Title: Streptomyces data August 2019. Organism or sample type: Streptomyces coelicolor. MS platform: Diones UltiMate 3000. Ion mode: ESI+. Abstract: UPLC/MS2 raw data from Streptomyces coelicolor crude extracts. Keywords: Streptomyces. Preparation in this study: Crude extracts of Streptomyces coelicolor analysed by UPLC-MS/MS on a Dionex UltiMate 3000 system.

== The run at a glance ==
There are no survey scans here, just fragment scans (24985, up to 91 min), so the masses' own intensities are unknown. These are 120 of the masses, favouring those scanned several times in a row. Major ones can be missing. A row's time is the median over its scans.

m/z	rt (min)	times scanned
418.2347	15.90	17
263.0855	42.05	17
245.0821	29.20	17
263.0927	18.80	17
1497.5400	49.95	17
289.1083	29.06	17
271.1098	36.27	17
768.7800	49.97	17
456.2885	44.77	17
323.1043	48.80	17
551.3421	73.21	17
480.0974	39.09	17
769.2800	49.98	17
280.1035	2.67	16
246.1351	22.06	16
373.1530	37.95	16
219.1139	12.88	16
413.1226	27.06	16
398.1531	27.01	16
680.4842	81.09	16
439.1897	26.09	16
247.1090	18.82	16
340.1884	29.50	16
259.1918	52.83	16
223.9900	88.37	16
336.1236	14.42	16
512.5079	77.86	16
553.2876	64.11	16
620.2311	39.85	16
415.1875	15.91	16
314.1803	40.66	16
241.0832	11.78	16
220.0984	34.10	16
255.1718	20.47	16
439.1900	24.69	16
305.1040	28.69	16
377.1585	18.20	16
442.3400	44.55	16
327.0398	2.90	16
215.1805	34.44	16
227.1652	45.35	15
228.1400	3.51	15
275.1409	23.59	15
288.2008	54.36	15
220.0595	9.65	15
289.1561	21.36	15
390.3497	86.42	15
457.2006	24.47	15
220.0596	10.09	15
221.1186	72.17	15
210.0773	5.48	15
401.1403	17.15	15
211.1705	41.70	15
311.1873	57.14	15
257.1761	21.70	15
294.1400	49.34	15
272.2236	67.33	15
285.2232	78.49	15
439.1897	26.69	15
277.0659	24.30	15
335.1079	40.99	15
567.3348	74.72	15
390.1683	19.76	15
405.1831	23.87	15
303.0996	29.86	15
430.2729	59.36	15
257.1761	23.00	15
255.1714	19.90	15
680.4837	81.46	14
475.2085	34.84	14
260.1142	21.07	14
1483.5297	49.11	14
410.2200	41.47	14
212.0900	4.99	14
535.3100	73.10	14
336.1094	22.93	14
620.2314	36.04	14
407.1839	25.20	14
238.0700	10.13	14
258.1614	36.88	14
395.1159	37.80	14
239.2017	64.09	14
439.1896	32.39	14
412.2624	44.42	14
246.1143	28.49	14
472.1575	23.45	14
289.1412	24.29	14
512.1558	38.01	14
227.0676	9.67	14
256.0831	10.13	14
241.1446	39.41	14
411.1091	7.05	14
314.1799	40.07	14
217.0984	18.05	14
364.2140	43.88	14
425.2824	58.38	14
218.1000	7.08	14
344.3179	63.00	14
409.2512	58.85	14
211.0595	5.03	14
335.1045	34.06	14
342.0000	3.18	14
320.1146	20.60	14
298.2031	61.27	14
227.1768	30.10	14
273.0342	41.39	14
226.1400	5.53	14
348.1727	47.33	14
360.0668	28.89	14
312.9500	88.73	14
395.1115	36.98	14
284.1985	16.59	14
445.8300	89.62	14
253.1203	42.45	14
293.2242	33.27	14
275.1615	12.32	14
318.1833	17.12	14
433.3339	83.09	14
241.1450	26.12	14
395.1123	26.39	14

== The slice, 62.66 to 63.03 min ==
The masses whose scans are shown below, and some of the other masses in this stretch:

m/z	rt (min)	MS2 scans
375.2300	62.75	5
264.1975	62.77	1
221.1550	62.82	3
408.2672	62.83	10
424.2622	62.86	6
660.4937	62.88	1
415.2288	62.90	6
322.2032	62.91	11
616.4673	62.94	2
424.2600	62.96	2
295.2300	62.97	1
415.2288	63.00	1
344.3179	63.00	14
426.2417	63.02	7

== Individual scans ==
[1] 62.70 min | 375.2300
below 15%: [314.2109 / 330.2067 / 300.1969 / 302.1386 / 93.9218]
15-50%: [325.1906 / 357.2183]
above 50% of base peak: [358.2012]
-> Ion C21H31N2O4+, likely [M+H]+ of C21H30N2O4; structure open.
Fragment ions: 358.2012 = C21H28NO4+; 357.2183 = C21H29N2O3+; 330.2067 = C20H28NO3+; 325.1906 = C20H25N2O2+; 314.2109 = C20H28NO2+

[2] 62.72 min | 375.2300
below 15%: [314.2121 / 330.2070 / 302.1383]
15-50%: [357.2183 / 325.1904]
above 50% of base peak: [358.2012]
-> Ion C21H31N2O4+, likely [M+H]+ of C21H30N2O4; structure open.
Fragment ions: 358.2012 = C21H28NO4+; 357.2183 = C21H29N2O3+; 330.2070 = C20H28NO3+; 325.1904 = C20H25N2O2+; 314.2121 = C20H28NO2+

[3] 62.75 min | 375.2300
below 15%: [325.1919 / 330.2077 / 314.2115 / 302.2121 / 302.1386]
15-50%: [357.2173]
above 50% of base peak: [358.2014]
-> Ion C21H31N2O4+, likely [M+H]+ of C21H30N2O4; structure open.
Fragment ions: 358.2014 = C21H28NO4+; 357.2173 = C21H29N2O3+; 330.2077 = C20H28NO3+; 325.1919 = C20H25N2O2+; 314.2115 = C20H28NO2+

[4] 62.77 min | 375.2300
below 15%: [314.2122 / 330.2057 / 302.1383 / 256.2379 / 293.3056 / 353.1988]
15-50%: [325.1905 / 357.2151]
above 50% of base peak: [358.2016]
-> The ion is C21H31N2O4+.
Fragment ions: 358.2016 = C21H28NO4+; 330.2057 = C20H28NO3+; 325.1905 = C20H25N2O2+; 314.2122 = C20H28NO2+

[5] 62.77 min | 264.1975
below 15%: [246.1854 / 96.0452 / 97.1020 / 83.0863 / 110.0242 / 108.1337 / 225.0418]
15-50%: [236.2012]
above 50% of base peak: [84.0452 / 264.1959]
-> Ion C16H26NO2+, likely [M+H]+ of C16H25NO2; structure open.
Fragment ions: 264.1959 = C16H26NO2+ (precursor); 246.1854 = C16H24NO+; 236.2012 = C15H26NO+; 110.0242 = C5H4NO2+; 97.1020 = C7H13+; 96.0452 = C5H6NO+; 84.0452 = C4H6NO+; 83.0863 = C6H11+
Ranked candidates for C16H25NO2 [M+H]+: 4-(2-cyclohexylethyl)-1-prop-2-enylpiperidine-2,6-dione, C=CCN1C(=O)CC(CCC2CCCCC2)CC1=O 0.05; CC(=NC1CCCCC1)C1=C(O)CC(C)(C)CC1=O 0.05; other 0.90

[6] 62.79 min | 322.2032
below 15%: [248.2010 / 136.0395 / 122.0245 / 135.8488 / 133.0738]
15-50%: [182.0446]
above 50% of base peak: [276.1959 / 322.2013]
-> Ion C18H28NO4+, likely [M+H]+ of C18H27NO4; structure open.
Fragment ions: 322.2013 = C18H28NO4+ (precursor); 276.1959 = C17H26NO2+; 248.2010 = C16H26NO+; 182.0446 = C8H8NO4+; 136.0395 = C7H6NO2+

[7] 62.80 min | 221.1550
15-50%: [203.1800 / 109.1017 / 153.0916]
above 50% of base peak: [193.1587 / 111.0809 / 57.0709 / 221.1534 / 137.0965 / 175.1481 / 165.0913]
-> The ion is C14H21O2+.
Fragment ions: 221.1534 = C14H21O2+ (precursor); 193.1587 = C13H21O+; 175.1481 = C13H19+; 165.0913 = C10H13O2+; 153.0916 = C9H13O2+; 137.0965 = C9H13O+; 111.0809 = C7H11O+; 109.1017 = C8H13+; 57.0709 = C4H9+

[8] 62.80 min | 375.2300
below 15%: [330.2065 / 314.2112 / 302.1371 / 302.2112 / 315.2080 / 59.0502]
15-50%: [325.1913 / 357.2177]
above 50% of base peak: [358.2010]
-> Ion C21H31N2O4+, likely [M+H]+ of C21H30N2O4; structure open.
Fragment ions: 358.2010 = C21H28NO4+; 357.2177 = C21H29N2O3+; 330.2065 = C20H28NO3+; 325.1913 = C20H25N2O2+; 314.2112 = C20H28NO2+

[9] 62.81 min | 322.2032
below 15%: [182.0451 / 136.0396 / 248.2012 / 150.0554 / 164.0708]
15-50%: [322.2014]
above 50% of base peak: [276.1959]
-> Ion C18H28NO4+, likely [M+H]+ of C18H27NO4; structure open.
Fragment ions: 322.2014 = C18H28NO4+ (precursor); 276.1959 = C17H26NO2+; 248.2012 = C16H26NO+; 182.0451 = C8H8NO4+; 150.0554 = C8H8NO2+; 136.0396 = C7H6NO2+

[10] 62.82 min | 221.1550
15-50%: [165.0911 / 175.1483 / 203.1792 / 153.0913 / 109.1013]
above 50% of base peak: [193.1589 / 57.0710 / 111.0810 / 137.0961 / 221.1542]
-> The ion is C14H21O2+.
Fragment ions: 221.1542 = C14H21O2+ (precursor); 193.1589 = C13H21O+; 175.1483 = C13H19+; 165.0911 = C10H13O2+; 153.0913 = C9H13O2+; 137.0961 = C9H13O+; 111.0810 = C7H11O+; 109.1013 = C8H13+; 57.0710 = C4H9+

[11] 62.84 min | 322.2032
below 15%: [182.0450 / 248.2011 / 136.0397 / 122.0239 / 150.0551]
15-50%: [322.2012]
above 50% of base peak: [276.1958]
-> Ion C18H28NO4+, likely [M+H]+ of C18H27NO4; structure open.
Fragment ions: 322.2012 = C18H28NO4+ (precursor); 276.1958 = C17H26NO2+; 248.2011 = C16H26NO+; 182.0450 = C8H8NO4+; 150.0551 = C8H8NO2+; 136.0397 = C7H6NO2+; 122.0239 = C6H4NO2+

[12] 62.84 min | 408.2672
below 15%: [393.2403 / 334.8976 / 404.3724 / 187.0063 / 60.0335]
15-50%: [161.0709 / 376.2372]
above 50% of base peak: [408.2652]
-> Ion C25H34N3O2+, likely [M+H]+ of C25H33N3O2; structure open. This scan alone may not settle the call.
Fragment ions: 408.2652 = C25H34N3O2+ (precursor); 393.2403 = C24H31N3O2+•; 376.2372 = C24H30N3O+; 161.0709 = C9H9N2O+
Ranked candidates for C25H33N3O2 [M+H]+: Premarineosin A, COC1=CC(c2ccc[nH]2)=NC12OC(C)CC1CCCCCCCc3ccc([nH]3)C12 0.27; COC1=CC(c2ccc[nH]2)=NC1=Cc1ccc(CCCCCCCCCC(C)=O)[nH]1 0.05; other 0.68

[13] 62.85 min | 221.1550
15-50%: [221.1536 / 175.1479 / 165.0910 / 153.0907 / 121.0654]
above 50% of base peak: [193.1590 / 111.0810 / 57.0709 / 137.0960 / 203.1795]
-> The ion is C14H21O2+.
Fragment ions: 221.1536 = C14H21O2+ (precursor); 193.1590 = C13H21O+; 175.1479 = C13H19+; 165.0910 = C10H13O2+; 153.0907 = C9H13O2+; 137.0960 = C9H13O+; 121.0654 = C8H9O+; 111.0810 = C7H11O+; 57.0709 = C4H9+

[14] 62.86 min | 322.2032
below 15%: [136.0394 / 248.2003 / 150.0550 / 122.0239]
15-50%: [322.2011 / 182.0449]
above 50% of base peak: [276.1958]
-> Ion C18H28NO4+, likely [M+H]+ of C18H27NO4; structure open.
Fragment ions: 322.2011 = C18H28NO4+ (precursor); 276.1958 = C17H26NO2+; 248.2003 = C16H26NO+; 182.0449 = C8H8NO4+; 150.0550 = C8H8NO2+; 136.0394 = C7H6NO2+; 122.0239 = C6H4NO2+

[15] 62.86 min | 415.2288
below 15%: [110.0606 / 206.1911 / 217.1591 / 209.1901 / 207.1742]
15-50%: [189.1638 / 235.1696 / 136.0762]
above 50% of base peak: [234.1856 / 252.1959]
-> Ion formula probably C20H35N2O5S+.
Fragment ions: 252.1959 = C15H26NO2+; 235.1696 = C15H23O2+; 234.1856 = C15H24NO+; 217.1591 = C15H21O+; 209.1901 = C14H25O+; 207.1742 = C14H23O+; 206.1911 = C14H24N+; 189.1638 = C14H21+; 136.0762 = C8H10NO+; 110.0606 = C6H8NO+

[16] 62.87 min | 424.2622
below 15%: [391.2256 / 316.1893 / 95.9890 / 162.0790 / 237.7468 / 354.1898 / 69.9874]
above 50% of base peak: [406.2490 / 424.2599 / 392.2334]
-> Likely COC1=CC(c2ccc[nH]2)=NC1=Cc1ccc(CCCCCCCCCCC(=O)O)[nH]1 or a close isomer (C25H33N3O3, [M+H]+).
Fragment ions: 424.2599 = C25H34N3O3+ (precursor); 406.2490 = C25H32N3O2+; 392.2334 = C24H30N3O2+; 391.2256 = C24H29N3O2+•

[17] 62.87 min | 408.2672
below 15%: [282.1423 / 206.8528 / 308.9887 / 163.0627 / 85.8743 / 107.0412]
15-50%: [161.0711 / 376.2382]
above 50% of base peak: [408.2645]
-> Ion formula probably C25H34N3O2+.
Fragment ions: 408.2645 = C25H34N3O2+ (precursor); 376.2382 = C24H30N3O+; 282.1423 = C22H18+•; 161.0711 = C9H9N2O+
Ranked candidates for C25H33N3O2 [M+H]+: CCC(O)CC1CCCCCCc2cc1c(C=C1N=C(c3ccc[nH]3)C=C1OC)[nH]2 0.20; other 0.80

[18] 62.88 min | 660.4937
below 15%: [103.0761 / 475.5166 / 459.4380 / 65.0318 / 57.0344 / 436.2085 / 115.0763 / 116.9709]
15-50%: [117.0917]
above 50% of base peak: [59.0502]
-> Ion formula probably C32H70NO12+.
Fragment ions: 117.0917 = C6H13O2+; 115.0763 = C6H11O2+; 103.0761 = C5H11O2+; 59.0502 = C3H7O+; 57.0344 = C3H5O+
Ranked candidates for C32H66O12 [M+NH4]+: CC(O)COC(C)COC(C)COC(C)COC(C)COC(C)COC(C)COC(C)COC(C)COC(C)COCCO (in silico) 0.10; CCOCC(O)COC(C)COC(C)COC(C)COC(C)COC(C)COC(C)COC(C)COC(C)COC(C)CO 0.08; CC(CO)OCC(C)OCC(C)OCC(C)OCC(C)OCC(C)OCC(C)OCC(C)OCC(C)OCC(C)OCCO (in silico) 0.04; other 0.78

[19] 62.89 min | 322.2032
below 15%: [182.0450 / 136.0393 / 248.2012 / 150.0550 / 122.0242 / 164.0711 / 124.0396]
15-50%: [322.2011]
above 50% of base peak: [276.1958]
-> Ion C18H28NO4+, likely [M+H]+ of C18H27NO4; structure open.
Fragment ions: 322.2011 = C18H28NO4+ (precursor); 276.1958 = C17H26NO2+; 248.2012 = C16H26NO+; 182.0450 = C8H8NO4+; 150.0550 = C8H8NO2+; 136.0393 = C7H6NO2+

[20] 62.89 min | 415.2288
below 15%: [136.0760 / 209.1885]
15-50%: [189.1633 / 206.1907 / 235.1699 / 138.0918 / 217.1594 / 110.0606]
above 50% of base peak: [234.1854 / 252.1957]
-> Ion formula probably C20H35N2O5S+.
Fragment ions: 252.1957 = C15H26NO2+; 235.1699 = C15H23O2+; 234.1854 = C15H24NO+; 217.1594 = C15H21O+; 206.1907 = C14H24N+; 189.1633 = C14H21+; 138.0918 = C8H12NO+; 136.0760 = C8H10NO+; 110.0606 = C6H8NO+

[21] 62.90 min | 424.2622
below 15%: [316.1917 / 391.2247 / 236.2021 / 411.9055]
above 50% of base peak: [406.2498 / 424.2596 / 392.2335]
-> Likely COC1=CC(c2ccc[nH]2)=NC1=Cc1ccc(CCCCCCCCCCC(=O)O)[nH]1 or a close isomer (C25H33N3O3, [M+H]+).
Fragment ions: 424.2596 = C25H34N3O3+ (precursor); 406.2498 = C25H32N3O2+; 392.2335 = C24H30N3O2+; 316.1917 = C19H26NO3+; 236.2021 = C15H26NO+

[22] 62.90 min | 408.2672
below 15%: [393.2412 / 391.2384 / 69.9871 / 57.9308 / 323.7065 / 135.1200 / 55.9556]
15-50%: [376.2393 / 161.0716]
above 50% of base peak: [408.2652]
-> Ion C25H34N3O2+, likely [M+H]+ of C25H33N3O2; structure open. This scan alone may not settle the call.
Fragment ions: 408.2652 = C25H34N3O2+ (precursor); 393.2412 = C24H31N3O2+•; 391.2384 = C25H31N2O2+; 376.2393 = C24H30N3O+; 161.0716 = C9H9N2O+
Ranked candidates for C25H33N3O2 [M+H]+: Premarineosin A, COC1=CC(c2ccc[nH]2)=NC12OC(C)CC1CCCCCCCc3ccc([nH]3)C12 0.27; COC1=CC(c2ccc[nH]2)=NC1=Cc1ccc(CCCCCCCCCC(C)=O)[nH]1 0.05; other 0.68

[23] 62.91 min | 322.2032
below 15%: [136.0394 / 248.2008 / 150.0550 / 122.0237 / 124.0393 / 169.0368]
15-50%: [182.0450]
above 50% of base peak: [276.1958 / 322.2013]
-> Ion C18H28NO4+, likely [M+H]+ of C18H27NO4; structure open.
Fragment ions: 322.2013 = C18H28NO4+ (precursor); 276.1958 = C17H26NO2+; 248.2008 = C16H26NO+; 182.0450 = C8H8NO4+; 150.0550 = C8H8NO2+; 136.0394 = C7H6NO2+; 122.0237 = C6H4NO2+

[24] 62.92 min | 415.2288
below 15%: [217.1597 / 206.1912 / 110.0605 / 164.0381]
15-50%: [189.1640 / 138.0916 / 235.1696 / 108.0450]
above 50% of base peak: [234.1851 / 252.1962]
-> Ion C20H35N2O5S+, likely [M+H]+ of C20H34N2O5S; structure open.
Fragment ions: 252.1962 = C15H26NO2+; 235.1696 = C15H23O2+; 234.1851 = C15H24NO+; 217.1597 = C15H21O+; 206.1912 = C14H24N+; 189.1640 = C14H21+; 164.0381 = C5H10NO3S+; 138.0916 = C8H12NO+; 110.0605 = C6H8NO+; 108.0450 = C6H6NO+

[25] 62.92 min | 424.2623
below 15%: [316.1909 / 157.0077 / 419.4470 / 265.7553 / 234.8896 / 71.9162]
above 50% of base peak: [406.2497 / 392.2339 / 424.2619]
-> Likely COC1=CC(c2ccc[nH]2)=NC1=Cc1ccc(CCCCCCCCCCC(=O)O)[nH]1 or a close isomer (C25H33N3O3, [M+H]+).
Fragment ions: 424.2619 = C25H34N3O3+ (precursor); 406.2497 = C25H32N3O2+; 392.2339 = C24H30N3O2+; 316.1909 = C19H26NO3+

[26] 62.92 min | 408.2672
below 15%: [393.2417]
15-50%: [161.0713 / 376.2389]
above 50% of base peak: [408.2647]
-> Ion C25H34N3O2+, likely [M+H]+ of C25H33N3O2; structure open.
Fragment ions: 408.2647 = C25H34N3O2+ (precursor); 393.2417 = C24H31N3O2+•; 376.2389 = C24H30N3O+; 161.0713 = C9H9N2O+
Ranked candidates for C25H33N3O2 [M+H]+: Premarineosin A, COC1=CC(c2ccc[nH]2)=NC12OC(C)CC1CCCCCCCc3ccc([nH]3)C12 0.21; COC1=CC(c2ccc[nH]2)=NC1=Cc1ccc(CCCCCCCCCC(C)=O)[nH]1 0.06; CCCCC1CCCCC(O)Cc2cc1c(C=C1N=C(c3ccc[nH]3)C=C1OC)[nH]2 (in silico) 0.03; other 0.70

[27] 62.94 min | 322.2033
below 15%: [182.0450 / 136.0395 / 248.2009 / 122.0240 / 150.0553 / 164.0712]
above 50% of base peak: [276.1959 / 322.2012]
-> Ion C18H28NO4+, likely [M+H]+ of C18H27NO4; structure open.
Fragment ions: 322.2012 = C18H28NO4+ (precursor); 276.1959 = C17H26NO2+; 248.2009 = C16H26NO+; 182.0450 = C8H8NO4+; 150.0553 = C8H8NO2+; 136.0395 = C7H6NO2+; 122.0240 = C6H4NO2+

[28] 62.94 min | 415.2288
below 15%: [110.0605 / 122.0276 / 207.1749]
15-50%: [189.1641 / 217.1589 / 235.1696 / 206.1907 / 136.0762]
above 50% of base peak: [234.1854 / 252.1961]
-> Ion formula probably C20H35N2O5S+.
Fragment ions: 252.1961 = C15H26NO2+; 235.1696 = C15H23O2+; 234.1854 = C15H24NO+; 217.1589 = C15H21O+; 207.1749 = C14H23O+; 206.1907 = C14H24N+; 189.1641 = C14H21+; 136.0762 = C8H10NO+; 122.0276 = C3H8NO2S+; 110.0605 = C6H8NO+

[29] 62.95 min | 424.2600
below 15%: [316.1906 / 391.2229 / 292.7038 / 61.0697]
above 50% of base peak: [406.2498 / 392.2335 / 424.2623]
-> Likely COC1=CC(c2ccc[nH]2)=NC1=Cc1ccc(CCCCCCCCCCC(=O)O)[nH]1 or a close isomer (C25H33N3O3, [M+H]+).
Fragment ions: 424.2623 = C25H34N3O3+ (precursor); 406.2498 = C25H32N3O2+; 392.2335 = C24H30N3O2+; 316.1906 = C19H26NO3+

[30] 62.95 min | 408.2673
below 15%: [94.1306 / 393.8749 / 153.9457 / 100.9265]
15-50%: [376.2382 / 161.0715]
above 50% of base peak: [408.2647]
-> Ion C25H34N3O2+, likely [M+H]+ of C25H33N3O2; structure open. This scan alone may not settle the call.
Fragment ions: 408.2647 = C25H34N3O2+ (precursor); 376.2382 = C24H30N3O+; 161.0715 = C9H9N2O+
Ranked candidates for C25H33N3O2 [M+H]+: Premarineosin A, COC1=CC(c2ccc[nH]2)=NC12OC(C)CC1CCCCCCCc3ccc([nH]3)C12 0.27; COC1=CC(c2ccc[nH]2)=NC1=Cc1ccc(CCCCCCCCCC(C)=O)[nH]1 0.05; other 0.68

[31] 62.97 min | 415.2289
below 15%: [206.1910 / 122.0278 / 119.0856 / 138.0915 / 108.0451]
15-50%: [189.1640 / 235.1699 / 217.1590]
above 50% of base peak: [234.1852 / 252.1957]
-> Ion formula probably C20H35N2O5S+.
Fragment ions: 252.1957 = C15H26NO2+; 235.1699 = C15H23O2+; 234.1852 = C15H24NO+; 217.1590 = C15H21O+; 206.1910 = C14H24N+; 189.1640 = C14H21+; 138.0915 = C8H12NO+; 122.0278 = C3H8NO2S+; 119.0856 = C9H11+; 108.0451 = C6H6NO+

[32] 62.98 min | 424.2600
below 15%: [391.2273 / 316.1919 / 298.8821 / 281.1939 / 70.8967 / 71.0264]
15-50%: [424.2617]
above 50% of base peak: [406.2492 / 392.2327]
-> Likely COC1=CC(c2ccc[nH]2)=NC1=Cc1ccc(CCCCCCCCCCC(=O)O)[nH]1 or a close isomer (C25H33N3O3, [M+H]+).
Fragment ions: 424.2617 = C25H34N3O3+ (precursor); 406.2492 = C25H32N3O2+; 392.2327 = C24H30N3O2+; 391.2273 = C24H29N3O2+•; 316.1919 = C19H26NO3+

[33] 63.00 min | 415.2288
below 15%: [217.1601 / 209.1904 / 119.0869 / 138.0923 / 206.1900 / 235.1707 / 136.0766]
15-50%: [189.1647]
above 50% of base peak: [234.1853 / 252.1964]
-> Ion formula probably C20H35N2O5S+.
Fragment ions: 252.1964 = C15H26NO2+; 235.1707 = C15H23O2+; 234.1853 = C15H24NO+; 217.1601 = C15H21O+; 209.1904 = C14H25O+; 206.1900 = C14H24N+; 189.1647 = C14H21+; 138.0923 = C8H12NO+; 136.0766 = C8H10NO+

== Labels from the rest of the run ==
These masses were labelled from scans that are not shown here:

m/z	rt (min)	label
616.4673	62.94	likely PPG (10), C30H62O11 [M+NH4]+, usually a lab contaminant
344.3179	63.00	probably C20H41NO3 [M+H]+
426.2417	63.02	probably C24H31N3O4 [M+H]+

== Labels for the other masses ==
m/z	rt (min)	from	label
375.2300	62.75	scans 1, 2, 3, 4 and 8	probably C21H30N2O4 [M+H]+
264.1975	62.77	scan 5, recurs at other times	probably C16H25NO2 [M+H]+ (perhaps background, or a peak's tail)
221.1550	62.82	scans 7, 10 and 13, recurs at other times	C14H21O2+ (perhaps background, or a peak's tail)
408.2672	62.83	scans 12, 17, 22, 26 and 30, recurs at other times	probably C25H33N3O2 [M+H]+ (perhaps background, or a peak's tail)
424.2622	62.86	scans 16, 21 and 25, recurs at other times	likely COC1=CC(c2ccc[nH]2)=NC1=Cc1ccc(CCCCCCCCCCC(=O)O)[nH]1 or an isomer, C25H33N3O3 [M+H]+ (perhaps background, or a peak's tail)
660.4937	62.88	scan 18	tentatively C32H70NO12+
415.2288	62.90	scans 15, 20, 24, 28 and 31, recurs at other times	probably C20H34N2O5S [M+H]+ (perhaps background, or a peak's tail)
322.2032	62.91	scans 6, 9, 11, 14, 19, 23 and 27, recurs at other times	probably C18H27NO4 [M+H]+ (perhaps background, or a peak's tail)
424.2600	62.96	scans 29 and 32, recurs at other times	likely COC1=CC(c2ccc[nH]2)=NC1=Cc1ccc(CCCCCCCCCCC(=O)O)[nH]1 or an isomer, C25H33N3O3 [M+H]+ (perhaps background, or a peak's tail)
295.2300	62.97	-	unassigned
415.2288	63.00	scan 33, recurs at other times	tentatively C20H35N2O5S+ (perhaps background, or a peak's tail)